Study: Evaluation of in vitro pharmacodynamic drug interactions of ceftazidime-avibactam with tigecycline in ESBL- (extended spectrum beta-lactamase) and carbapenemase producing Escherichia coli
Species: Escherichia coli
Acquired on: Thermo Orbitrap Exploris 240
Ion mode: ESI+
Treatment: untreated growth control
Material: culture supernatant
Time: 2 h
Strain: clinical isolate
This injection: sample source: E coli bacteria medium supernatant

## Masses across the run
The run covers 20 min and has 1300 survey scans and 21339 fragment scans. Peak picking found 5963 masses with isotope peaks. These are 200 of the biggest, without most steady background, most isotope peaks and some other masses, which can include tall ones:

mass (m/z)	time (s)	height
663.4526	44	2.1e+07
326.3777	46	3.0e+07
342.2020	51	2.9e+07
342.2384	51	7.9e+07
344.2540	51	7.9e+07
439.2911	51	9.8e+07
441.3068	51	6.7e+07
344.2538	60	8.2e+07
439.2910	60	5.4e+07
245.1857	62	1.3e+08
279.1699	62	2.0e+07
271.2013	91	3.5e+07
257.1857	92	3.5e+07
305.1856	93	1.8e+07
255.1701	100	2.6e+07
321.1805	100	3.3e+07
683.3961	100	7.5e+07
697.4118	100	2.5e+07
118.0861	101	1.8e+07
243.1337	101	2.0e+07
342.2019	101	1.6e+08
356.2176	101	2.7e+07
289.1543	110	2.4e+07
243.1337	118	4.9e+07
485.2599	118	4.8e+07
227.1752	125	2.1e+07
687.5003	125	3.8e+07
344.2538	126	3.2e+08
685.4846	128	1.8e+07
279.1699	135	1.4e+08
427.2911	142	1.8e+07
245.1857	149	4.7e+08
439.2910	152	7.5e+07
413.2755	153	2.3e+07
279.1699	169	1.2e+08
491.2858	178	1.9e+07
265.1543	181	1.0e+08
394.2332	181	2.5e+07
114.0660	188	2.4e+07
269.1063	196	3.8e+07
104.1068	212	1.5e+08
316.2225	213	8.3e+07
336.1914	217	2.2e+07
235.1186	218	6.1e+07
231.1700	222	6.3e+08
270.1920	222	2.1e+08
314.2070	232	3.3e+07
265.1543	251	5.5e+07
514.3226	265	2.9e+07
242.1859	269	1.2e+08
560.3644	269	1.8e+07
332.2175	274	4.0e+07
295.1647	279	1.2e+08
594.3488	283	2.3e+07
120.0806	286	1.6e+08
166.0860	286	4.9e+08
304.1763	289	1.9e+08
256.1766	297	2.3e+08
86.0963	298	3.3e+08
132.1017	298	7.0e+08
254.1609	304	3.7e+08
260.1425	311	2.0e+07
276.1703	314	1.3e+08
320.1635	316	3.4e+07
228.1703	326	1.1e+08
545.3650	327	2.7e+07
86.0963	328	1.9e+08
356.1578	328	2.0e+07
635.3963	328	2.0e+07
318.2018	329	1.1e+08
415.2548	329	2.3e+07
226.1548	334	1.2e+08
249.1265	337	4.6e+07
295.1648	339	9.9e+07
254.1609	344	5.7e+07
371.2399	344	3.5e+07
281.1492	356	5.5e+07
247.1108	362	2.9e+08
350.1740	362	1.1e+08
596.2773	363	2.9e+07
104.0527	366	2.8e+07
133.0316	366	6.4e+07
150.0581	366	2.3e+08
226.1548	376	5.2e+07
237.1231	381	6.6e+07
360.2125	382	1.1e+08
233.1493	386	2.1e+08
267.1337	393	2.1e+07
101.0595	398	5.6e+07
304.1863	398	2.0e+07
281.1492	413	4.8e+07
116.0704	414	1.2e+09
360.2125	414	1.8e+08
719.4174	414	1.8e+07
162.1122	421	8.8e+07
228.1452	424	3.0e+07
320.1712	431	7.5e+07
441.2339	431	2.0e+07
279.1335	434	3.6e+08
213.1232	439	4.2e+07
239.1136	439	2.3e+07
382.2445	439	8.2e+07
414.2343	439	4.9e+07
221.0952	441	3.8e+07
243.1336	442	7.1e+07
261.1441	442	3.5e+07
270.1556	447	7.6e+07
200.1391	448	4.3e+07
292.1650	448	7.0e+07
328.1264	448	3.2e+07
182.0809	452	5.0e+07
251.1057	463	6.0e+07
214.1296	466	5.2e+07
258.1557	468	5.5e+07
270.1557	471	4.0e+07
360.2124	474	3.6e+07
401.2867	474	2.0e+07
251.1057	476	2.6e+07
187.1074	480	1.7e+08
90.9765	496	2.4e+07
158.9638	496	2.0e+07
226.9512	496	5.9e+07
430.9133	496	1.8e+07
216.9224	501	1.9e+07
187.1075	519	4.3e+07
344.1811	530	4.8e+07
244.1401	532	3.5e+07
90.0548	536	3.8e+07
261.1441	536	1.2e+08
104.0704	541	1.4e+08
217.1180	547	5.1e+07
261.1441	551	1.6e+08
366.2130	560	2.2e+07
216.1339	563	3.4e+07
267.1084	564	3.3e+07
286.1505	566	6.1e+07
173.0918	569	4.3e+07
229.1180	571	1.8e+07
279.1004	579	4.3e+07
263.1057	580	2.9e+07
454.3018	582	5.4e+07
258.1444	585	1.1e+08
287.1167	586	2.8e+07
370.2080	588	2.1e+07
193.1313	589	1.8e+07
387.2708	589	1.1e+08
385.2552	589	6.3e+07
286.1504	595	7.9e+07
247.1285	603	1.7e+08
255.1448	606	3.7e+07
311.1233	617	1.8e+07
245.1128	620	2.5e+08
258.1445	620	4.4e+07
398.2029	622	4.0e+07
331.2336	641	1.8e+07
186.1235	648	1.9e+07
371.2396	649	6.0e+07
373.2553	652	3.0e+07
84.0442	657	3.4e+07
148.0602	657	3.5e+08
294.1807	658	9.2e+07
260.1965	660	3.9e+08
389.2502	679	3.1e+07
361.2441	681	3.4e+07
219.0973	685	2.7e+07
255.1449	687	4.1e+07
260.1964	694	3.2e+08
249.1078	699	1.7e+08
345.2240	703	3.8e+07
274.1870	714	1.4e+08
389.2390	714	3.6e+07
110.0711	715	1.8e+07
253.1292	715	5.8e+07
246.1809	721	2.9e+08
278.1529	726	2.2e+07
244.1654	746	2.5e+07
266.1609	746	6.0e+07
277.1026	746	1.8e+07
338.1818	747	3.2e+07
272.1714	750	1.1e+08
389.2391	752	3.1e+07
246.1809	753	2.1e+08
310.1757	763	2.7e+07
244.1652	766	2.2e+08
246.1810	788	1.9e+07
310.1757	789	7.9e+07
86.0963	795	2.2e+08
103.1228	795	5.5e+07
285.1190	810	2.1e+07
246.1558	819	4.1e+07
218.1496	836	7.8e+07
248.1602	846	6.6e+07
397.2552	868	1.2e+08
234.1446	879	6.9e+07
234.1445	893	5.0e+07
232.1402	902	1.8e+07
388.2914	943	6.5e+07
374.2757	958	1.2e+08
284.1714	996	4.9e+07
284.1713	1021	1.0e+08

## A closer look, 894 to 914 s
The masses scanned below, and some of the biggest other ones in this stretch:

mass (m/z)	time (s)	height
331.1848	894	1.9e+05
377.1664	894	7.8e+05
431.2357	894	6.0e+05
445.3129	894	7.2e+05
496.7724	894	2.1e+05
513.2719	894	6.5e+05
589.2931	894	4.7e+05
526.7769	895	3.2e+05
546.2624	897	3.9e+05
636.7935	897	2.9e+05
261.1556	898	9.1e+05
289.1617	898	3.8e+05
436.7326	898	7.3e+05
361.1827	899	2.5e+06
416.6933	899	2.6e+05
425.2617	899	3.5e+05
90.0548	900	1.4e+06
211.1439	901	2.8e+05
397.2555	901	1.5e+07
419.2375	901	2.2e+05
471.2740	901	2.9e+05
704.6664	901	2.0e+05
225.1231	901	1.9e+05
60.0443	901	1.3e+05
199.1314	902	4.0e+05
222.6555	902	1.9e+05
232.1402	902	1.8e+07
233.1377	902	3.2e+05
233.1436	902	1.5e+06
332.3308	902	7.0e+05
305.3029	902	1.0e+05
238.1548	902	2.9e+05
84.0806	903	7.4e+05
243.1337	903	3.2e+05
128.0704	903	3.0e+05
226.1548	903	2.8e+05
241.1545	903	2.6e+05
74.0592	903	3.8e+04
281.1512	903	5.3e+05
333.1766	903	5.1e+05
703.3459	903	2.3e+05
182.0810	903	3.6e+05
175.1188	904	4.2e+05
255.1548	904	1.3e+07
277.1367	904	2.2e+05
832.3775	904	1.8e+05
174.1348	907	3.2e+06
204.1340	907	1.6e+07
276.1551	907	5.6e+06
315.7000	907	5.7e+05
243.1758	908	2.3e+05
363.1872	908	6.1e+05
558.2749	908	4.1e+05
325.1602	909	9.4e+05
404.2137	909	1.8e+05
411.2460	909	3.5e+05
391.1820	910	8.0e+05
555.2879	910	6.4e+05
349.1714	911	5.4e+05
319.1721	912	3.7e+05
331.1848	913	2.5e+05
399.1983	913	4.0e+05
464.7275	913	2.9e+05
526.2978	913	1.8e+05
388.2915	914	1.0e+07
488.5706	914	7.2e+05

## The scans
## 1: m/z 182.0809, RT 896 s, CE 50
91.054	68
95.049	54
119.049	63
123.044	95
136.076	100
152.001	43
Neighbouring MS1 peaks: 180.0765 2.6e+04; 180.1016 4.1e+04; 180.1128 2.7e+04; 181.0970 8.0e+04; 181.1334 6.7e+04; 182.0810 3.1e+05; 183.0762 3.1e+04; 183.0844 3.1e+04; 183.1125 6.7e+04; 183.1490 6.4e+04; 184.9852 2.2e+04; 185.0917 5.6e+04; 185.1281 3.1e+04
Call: Level 2: Tyrosine | C9H11NO3 | [M+H]+ | c1cc(CC(N)C(=O)O)ccc1O.
Assigned peaks: 91.054 = C7H7+ benzyl/tropylium; 95.049 = C6H7O+; 119.049 = C8H7O+; 123.044 = C7H7O2+; 136.076 = C8H10NO+ tyrosine immonium

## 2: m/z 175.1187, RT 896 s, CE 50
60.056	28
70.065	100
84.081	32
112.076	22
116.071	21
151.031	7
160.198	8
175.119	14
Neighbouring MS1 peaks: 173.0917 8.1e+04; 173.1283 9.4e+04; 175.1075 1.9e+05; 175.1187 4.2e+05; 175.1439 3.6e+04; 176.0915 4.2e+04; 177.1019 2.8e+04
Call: Tentatively Arginine, NC(N)=NCCCC(N)C(=O)O (C6H14N4O2, [M+H]+). This scan alone may not settle the call.
Assigned peaks: 70.065 = C4H8N+; 84.081 = C5H10N+; 116.071 = C5H10NO2+; 175.119 = precursor
Structure candidates for C6H14N4O2 [M+H]+, most likely first: Arginine, NC(N)=NCCCC(N)C(=O)O, p=0.70; other, p=0.30

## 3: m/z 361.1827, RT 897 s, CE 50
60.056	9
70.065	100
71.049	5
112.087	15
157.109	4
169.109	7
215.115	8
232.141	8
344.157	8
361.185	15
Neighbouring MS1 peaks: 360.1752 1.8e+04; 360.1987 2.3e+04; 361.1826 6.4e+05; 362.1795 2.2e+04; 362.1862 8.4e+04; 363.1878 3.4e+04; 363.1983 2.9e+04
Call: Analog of Arg-gly-asp (N=C(N)NCCCC(N)C(=O)NCC(=O)NC(CC(=O)O)C(=O)O); mass difference +14.0157, +CH2. That gives C13H24N6O6 ([M+H]+). Reads as one more CH2 (methylated form or homolog). The link is tentative.
Assigned peaks: 70.065 = C4H8N+; 71.049 = C4H7O+; 112.087 = C5H10N3+; 157.109 = C6H13N4O+; 169.109 = C7H13N4O+; 232.141 = C8H18N5O3+; 361.185 = precursor

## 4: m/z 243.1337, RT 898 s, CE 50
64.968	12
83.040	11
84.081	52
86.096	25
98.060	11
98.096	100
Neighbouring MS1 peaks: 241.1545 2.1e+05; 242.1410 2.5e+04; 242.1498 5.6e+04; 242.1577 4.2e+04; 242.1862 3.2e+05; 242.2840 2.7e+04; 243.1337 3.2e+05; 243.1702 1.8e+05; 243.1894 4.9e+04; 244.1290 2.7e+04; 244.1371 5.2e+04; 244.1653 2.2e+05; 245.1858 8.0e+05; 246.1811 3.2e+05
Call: The ion is C11H19N2O4+.
Assigned peaks: 84.081 = C5H10N+; 86.096 = C5H12N+; 98.060 = C5H8NO+; 98.096 = C6H12N+

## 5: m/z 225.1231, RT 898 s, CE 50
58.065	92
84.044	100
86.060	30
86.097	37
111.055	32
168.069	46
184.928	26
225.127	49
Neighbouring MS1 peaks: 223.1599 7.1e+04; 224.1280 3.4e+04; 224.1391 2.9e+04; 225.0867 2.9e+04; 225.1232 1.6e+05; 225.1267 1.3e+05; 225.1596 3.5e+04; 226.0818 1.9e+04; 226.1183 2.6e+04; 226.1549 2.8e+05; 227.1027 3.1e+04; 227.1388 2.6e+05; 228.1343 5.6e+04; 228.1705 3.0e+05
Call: The ion is C11H17N2O3+.
Assigned peaks: 58.065 = C3H8N+; 84.044 = C4H6NO+; 86.060 = C4H8NO+; 86.097 = C5H12N+; 111.055 = C5H7N2O+

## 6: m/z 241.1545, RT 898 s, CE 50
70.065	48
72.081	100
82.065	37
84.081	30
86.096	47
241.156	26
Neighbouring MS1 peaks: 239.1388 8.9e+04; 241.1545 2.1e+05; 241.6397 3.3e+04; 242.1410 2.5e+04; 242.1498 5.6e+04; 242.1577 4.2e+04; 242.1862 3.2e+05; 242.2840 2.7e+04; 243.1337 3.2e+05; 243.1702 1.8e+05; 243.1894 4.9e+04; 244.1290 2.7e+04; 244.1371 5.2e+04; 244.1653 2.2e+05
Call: Likely formula C12H20N2O3 ([M+H]+, ion C12H21N2O3+).
Assigned peaks: 70.065 = C4H8N+; 72.081 = C4H10N+; 82.065 = C5H8N+; 84.081 = C5H10N+; 86.096 = C5H12N+; 241.156 = precursor

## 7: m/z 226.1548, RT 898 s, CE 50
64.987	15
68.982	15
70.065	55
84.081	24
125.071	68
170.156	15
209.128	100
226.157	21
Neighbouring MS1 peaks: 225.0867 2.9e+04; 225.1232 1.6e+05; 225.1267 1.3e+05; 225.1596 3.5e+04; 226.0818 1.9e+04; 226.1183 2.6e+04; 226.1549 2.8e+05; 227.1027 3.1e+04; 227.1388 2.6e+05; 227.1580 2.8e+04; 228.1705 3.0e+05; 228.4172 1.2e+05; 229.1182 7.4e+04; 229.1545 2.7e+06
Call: Likely formula C11H19N3O2 ([M+H]+, ion C11H20N3O2+).
Assigned peaks: 70.065 = C4H8N+; 84.081 = C5H10N+; 125.071 = C6H9N2O+; 209.128 = C11H17N2O2+; 226.157 = precursor

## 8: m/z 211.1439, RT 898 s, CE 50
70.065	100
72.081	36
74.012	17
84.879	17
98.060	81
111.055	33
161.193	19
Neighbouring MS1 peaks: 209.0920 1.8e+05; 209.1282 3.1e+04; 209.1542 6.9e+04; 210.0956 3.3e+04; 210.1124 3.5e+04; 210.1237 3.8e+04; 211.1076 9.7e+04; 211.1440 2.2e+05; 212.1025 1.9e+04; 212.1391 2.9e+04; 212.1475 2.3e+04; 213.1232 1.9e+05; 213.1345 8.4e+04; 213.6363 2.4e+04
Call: The ion is C11H19N2O2+.
Assigned peaks: 70.065 = C4H8N+; 72.081 = C4H10N+; 98.060 = C5H8NO+; 111.055 = C5H7N2O+

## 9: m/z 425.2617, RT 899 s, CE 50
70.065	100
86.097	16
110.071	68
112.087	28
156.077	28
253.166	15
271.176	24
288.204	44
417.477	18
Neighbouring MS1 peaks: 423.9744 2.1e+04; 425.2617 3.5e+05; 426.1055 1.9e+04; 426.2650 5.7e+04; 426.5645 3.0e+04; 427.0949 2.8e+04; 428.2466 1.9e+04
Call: [M+H]+ of C18H32N8O4; a weak lead is CCC(C)C(NC(=O)C(N)CCCN=C(N)N)C(=O)NC(Cc1cnc[nH]1)C(=O)O or something close to it.
Assigned peaks: 70.065 = C4H8N+; 86.097 = C5H12N+; 110.071 = C5H8N3+; 112.087 = C5H10N3+; 156.077 = C6H10N3O2+; 253.166 = C12H21N4O2+; 271.176 = C12H23N4O3+

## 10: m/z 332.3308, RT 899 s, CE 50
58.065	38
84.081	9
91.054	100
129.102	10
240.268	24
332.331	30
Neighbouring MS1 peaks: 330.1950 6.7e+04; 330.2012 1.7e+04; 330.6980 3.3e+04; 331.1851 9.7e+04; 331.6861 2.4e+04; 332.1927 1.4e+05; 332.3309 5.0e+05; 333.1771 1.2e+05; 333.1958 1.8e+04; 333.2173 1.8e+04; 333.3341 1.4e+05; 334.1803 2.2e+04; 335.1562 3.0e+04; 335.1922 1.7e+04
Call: The ion is C23H42N+. Likely class: Benzene and substituted derivatives.
Assigned peaks: 58.065 = C3H8N+; 84.081 = C5H10N+; 91.054 = C7H7+; 240.268 = C16H34N+; 332.331 = precursor

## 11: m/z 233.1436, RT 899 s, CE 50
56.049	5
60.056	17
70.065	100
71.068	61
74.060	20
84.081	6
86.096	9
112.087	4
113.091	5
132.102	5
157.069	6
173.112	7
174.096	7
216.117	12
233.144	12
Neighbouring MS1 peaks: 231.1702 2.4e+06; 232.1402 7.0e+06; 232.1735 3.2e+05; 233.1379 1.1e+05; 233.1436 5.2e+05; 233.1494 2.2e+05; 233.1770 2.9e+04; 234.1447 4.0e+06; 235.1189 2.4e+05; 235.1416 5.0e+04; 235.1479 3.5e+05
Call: [M+H]+ of C8H17N5O3; a weak lead is Arginylglycine, N=C(N)NCCCC(N)C(=O)NCC(=O)O or something close to it. What was isolated is the M+1 isotope of that ion.

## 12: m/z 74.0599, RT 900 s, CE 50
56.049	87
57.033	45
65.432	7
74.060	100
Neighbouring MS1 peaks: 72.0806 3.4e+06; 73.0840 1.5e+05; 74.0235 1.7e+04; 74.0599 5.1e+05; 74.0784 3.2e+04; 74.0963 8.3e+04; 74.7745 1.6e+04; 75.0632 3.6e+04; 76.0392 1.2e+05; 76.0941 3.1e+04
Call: Likely formula C3H7NO ([M+H]+, ion C3H8NO+).
Assigned peaks: 56.049 = C3H6N+; 57.033 = C3H5O+; 74.060 = precursor
Structure candidates for C3H7NO [M+H]+, most likely first: Aminoacetone, CC(=O)CN, p=0.39; Propanamide, CCC(N)=O, p=0.09; 2-aminoprop-2-en-1-ol, C=C(N)CO, p=0.03; other, p=0.49

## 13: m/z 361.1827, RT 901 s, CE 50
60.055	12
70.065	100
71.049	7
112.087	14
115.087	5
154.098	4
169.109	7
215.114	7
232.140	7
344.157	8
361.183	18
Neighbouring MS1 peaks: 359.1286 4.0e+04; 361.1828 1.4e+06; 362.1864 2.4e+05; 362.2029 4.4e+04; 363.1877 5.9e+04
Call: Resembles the [M+H]+ spectrum of Arg-gly-asp (N=C(N)NCCCC(N)C(=O)NCC(=O)NC(CC(=O)O)C(=O)O, m/z 347.1674); the precursor differs by +CH2. Likely C13H24N6O6, observed as [M+H]+. Probably one more CH2 (methylated form or homolog); the site is not known. The formula is firmer than the structure.
Assigned peaks: 70.065 = C4H8N+; 71.049 = C4H7O+; 112.087 = C5H10N3+; 115.087 = C5H11N2O+; 154.098 = C7H12N3O+; 215.114 = C8H15N4O3+; 232.140 = C8H18N5O3+; 344.157 = C13H22N5O6+; 361.183 = precursor

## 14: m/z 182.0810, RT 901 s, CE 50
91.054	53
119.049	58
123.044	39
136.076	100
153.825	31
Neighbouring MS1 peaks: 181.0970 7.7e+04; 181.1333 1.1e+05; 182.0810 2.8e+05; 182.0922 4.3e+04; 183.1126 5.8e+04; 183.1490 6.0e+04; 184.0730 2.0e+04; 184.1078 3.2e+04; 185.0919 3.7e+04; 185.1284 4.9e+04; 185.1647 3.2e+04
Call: [M+H]+ of C9H11NO3; a weak lead is Tyrosine, NC(Cc1ccc(O)cc1)C(=O)O or something close to it.
Assigned peaks: 91.054 = C7H7+; 119.049 = C8H7O+; 123.044 = C7H7O2+; 136.076 = C8H10NO+
Structure candidates for C9H11NO3 [M+H]+, most likely first: Tyrosine, NC(Cc1ccc(O)cc1)C(=O)O, p=0.43; 3-Hydroxyphenylalanine, NC(Cc1cccc(O)c1)C(=O)O, p=0.05; o-Tyrosine, NC(Cc1ccccc1O)C(=O)O, p=0.04; other, p=0.48

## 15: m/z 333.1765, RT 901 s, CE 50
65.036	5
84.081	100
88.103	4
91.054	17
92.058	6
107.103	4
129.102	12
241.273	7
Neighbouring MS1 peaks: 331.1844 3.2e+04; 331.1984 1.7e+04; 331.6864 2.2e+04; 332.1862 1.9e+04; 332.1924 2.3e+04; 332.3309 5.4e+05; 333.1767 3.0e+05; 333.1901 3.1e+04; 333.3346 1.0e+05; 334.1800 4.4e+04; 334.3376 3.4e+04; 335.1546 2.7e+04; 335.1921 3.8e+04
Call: Likely formula C13H24N4O6 ([M+H]+, ion C13H25N4O6+).
Assigned peaks: 84.081 = C5H10N+; 91.054 = C7H7+; 129.102 = C6H13N2O+

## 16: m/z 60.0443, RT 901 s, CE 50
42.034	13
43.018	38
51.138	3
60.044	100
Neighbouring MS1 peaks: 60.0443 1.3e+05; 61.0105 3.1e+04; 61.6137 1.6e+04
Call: [M+H]+ of C2H5NO; a weak lead is Acetamide, CC(N)=O or something close to it.
Assigned peaks: 42.034 = C2H4N+; 43.018 = C2H3O+; 60.044 = precursor
Structure candidates for C2H5NO [M+H]+, most likely first: Acetamide, CC(N)=O, p=0.48; other, p=0.52

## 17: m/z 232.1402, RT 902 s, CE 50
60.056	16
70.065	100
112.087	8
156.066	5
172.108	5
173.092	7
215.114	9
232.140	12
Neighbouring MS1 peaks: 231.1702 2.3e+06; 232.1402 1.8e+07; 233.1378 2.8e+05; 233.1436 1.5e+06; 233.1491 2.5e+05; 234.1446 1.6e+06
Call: [M+H]+ of C8H17N5O3; a weak lead is Arginylglycine, N=C(N)NCCCC(N)C(=O)NCC(=O)O or something close to it. Likely class: Carboxylic acids and derivatives.
Assigned peaks: 70.065 = C4H8N+; 112.087 = C5H10N3+; 172.108 = C7H14N3O2+; 173.092 = C7H13N2O3+; 215.114 = C8H15N4O3+; 232.140 = precursor

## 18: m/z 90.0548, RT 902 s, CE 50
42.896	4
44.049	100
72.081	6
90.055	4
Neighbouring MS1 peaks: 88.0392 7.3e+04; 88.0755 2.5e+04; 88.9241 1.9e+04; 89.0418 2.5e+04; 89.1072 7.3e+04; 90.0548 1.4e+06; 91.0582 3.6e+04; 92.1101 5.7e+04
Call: Tentatively Alanine, CC(N)C(=O)O (C3H7NO2, [M+H]+).
Assigned peaks: 44.049 = C2H6N+; 90.055 = precursor
Structure candidates for C3H7NO2 [M+H]+, most likely first: Alanine, CC(N)C(=O)O, p=0.51; Sarcosine, CNCC(=O)O, p=0.13; other, p=0.36

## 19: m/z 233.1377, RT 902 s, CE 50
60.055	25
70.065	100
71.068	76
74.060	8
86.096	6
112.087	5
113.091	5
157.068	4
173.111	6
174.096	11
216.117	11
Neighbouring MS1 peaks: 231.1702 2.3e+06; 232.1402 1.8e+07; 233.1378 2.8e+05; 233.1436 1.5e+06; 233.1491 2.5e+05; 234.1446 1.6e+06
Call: Low-mass fragments fit 86.096 C5H12N+, 74.060 C3H8NO+, 70.065 C4H8N+. Possible markers: 70.065 (proline immonium). Formula: undetermined. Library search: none. The spectrum may be mixed.

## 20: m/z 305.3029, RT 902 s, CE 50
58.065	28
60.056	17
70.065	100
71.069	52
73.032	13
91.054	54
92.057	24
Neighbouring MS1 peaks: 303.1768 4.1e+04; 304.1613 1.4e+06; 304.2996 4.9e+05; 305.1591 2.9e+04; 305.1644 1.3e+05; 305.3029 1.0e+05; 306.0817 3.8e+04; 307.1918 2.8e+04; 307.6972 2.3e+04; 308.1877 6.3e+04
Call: Likely Benzododecinium, CCCCCCCCCCCC[N+](C)(C)Cc1ccccc1 or a close isomer (C21H38N, [M]+). What was isolated is the M+1 isotope of that ion. The spectrum may be mixed.

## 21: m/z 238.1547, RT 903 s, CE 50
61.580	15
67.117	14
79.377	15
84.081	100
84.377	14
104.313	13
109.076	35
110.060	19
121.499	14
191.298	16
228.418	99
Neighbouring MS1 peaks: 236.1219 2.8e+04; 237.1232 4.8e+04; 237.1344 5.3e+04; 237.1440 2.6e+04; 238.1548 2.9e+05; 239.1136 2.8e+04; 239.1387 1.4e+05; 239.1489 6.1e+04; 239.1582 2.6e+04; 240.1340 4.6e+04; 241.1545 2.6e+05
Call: Likely formula C12H19N3O2 ([M+H]+, ion C12H20N3O2+). Some main peaks are unassigned, so the spectrum may be mixed.

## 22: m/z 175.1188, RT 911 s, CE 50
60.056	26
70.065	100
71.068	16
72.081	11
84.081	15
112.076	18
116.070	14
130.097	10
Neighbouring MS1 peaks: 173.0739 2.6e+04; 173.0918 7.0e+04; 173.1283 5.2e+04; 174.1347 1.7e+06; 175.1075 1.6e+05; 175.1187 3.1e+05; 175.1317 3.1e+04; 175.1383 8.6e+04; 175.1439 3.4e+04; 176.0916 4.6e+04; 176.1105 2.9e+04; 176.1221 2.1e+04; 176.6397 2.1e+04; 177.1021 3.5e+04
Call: Putatively Arginine (C6H14N4O2, [M+H]+): N=C(N)NCCCC(N)C(=O)O.
Assigned peaks: 70.065 = C4H8N+; 72.081 = C4H10N+; 116.070 = C5H10NO2+; 130.097 = C5H12N3O+

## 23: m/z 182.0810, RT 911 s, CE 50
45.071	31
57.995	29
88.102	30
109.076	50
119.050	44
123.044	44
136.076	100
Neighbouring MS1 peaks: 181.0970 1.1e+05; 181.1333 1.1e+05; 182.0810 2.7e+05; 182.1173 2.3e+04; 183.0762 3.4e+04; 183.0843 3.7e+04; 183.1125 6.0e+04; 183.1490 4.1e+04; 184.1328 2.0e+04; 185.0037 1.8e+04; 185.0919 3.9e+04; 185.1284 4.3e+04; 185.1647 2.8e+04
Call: Likely formula C9H11NO3 ([M+H]+, ion C9H12NO3+).
Assigned peaks: 119.050 = C8H7O+; 123.044 = C7H7O2+; 136.076 = C8H10NO+
Structure candidates for C9H11NO3 [M+H]+, most likely first: o-Tyrosine, NC(Cc1ccccc1O)C(=O)O, p=0.21; other, p=0.79

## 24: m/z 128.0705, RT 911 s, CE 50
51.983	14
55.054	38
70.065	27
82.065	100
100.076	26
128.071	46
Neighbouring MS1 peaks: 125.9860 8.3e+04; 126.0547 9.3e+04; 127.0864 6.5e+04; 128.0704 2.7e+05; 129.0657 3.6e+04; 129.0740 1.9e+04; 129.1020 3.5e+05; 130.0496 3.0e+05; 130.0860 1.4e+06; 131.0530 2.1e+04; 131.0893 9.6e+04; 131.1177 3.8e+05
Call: The ion is C6H10NO2+.
Assigned peaks: 55.054 = C4H7+; 70.065 = C4H8N+; 82.065 = C5H8N+; 100.076 = C5H10NO+; 128.071 = precursor

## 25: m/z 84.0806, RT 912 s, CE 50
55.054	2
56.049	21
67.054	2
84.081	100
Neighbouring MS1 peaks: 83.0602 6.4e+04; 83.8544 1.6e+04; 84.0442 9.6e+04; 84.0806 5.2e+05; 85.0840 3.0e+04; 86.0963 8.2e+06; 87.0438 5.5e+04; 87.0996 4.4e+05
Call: The ion is C5H10N+. May be an in-source fragment.
Assigned peaks: 55.054 = C4H7+; 56.049 = C3H6N+; 67.054 = C5H7+; 84.081 = precursor

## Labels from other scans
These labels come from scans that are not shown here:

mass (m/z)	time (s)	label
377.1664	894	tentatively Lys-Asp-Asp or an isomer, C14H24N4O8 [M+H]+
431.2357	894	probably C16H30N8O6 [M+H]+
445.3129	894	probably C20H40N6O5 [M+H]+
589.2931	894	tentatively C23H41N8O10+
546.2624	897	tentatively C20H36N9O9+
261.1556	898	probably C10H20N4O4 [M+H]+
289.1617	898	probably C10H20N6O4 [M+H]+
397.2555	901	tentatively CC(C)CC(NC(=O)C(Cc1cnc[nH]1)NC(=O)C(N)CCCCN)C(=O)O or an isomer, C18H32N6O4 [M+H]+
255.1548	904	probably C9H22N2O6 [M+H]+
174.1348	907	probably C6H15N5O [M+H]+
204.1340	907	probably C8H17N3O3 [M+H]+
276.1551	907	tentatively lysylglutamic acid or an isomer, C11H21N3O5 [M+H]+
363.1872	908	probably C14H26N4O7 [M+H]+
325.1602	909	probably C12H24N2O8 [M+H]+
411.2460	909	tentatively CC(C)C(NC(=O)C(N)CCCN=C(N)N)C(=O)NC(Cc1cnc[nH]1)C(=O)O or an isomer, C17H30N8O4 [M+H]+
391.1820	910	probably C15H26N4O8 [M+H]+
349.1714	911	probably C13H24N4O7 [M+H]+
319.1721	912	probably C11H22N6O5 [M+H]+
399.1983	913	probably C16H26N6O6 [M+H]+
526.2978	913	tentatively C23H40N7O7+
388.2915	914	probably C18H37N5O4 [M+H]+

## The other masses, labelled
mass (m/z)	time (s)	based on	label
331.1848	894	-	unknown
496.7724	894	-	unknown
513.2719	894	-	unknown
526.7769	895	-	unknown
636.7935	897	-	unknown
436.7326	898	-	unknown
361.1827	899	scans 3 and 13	probably C13H24N6O6 [M+H]+
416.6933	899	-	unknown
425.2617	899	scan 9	tentatively CCC(C)C(NC(=O)C(N)CCCN=C(N)N)C(=O)NC(Cc1cnc[nH]1)C(=O)O or an isomer, C18H32N8O4 [M+H]+
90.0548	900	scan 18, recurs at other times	tentatively Alanine, C3H7NO2 [M+H]+ (perhaps background, or a peak's tail)
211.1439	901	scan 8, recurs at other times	C11H19N2O2+ (perhaps background, or a peak's tail)
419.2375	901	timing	probably [M+Na]+ of the molecule that gives 397.2555 (C18H32N6O4)
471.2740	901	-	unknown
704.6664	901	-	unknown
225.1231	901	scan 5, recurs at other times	C11H17N2O3+ (perhaps background, or a peak's tail)
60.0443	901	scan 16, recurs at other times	tentatively Acetamide or an isomer, C2H5NO [M+H]+ (perhaps background, or a peak's tail)
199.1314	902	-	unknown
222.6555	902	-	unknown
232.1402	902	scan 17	tentatively Arginylglycine or an isomer, C8H17N5O3 [M+H]+
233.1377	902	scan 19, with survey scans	probably an isotope peak of 232.1402
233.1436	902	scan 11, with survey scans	probably an isotope peak of 232.1402
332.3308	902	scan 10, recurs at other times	C23H42N+ (perhaps background, or a peak's tail)
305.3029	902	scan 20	perhaps an isotope peak of C21H38N+
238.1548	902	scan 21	probably C12H19N3O2 [M+H]+ (the spectrum may be mixed)
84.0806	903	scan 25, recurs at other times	C5H10N+ (perhaps background, or a peak's tail)
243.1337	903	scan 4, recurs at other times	C11H19N2O4+ (perhaps background, or a peak's tail)
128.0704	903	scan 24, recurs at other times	C6H10NO2+ (perhaps background, or a peak's tail)
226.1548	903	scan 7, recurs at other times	probably C11H19N3O2 [M+H]+ (perhaps background, or a peak's tail)
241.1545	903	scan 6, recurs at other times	probably C12H20N2O3 [M+H]+ (perhaps background, or a peak's tail)
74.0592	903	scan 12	probably C3H7NO [M+H]+
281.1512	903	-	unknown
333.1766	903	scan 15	probably C13H24N4O6 [M+H]+
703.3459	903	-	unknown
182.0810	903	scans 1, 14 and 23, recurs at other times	putatively Tyrosine, C9H11NO3 [M+H]+ (perhaps background, or a peak's tail)
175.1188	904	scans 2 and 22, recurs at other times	putatively Arginine, C6H14N4O2 [M+H]+ (perhaps background, or a peak's tail)
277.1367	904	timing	probably [M+Na]+ of the molecule that gives 255.1548 (C9H22N2O6)
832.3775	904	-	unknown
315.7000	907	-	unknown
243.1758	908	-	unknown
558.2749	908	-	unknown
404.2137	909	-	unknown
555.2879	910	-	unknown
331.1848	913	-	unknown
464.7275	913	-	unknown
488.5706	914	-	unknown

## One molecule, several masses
- At 901 s, 2 masses probably come from one molecule, tentatively CC(C)CC(NC(=O)C(Cc1cnc[nH]1)NC(=O)C(N)CCCCN)C(=O)O or an isomer (C18H32N6O4): 397.2555 [M+H]+ and 419.2375 [M+Na]+.
- At 904 s, 2 masses probably come from one molecule, C9H22N2O6: 255.1548 [M+H]+ and 277.1367 [M+Na]+.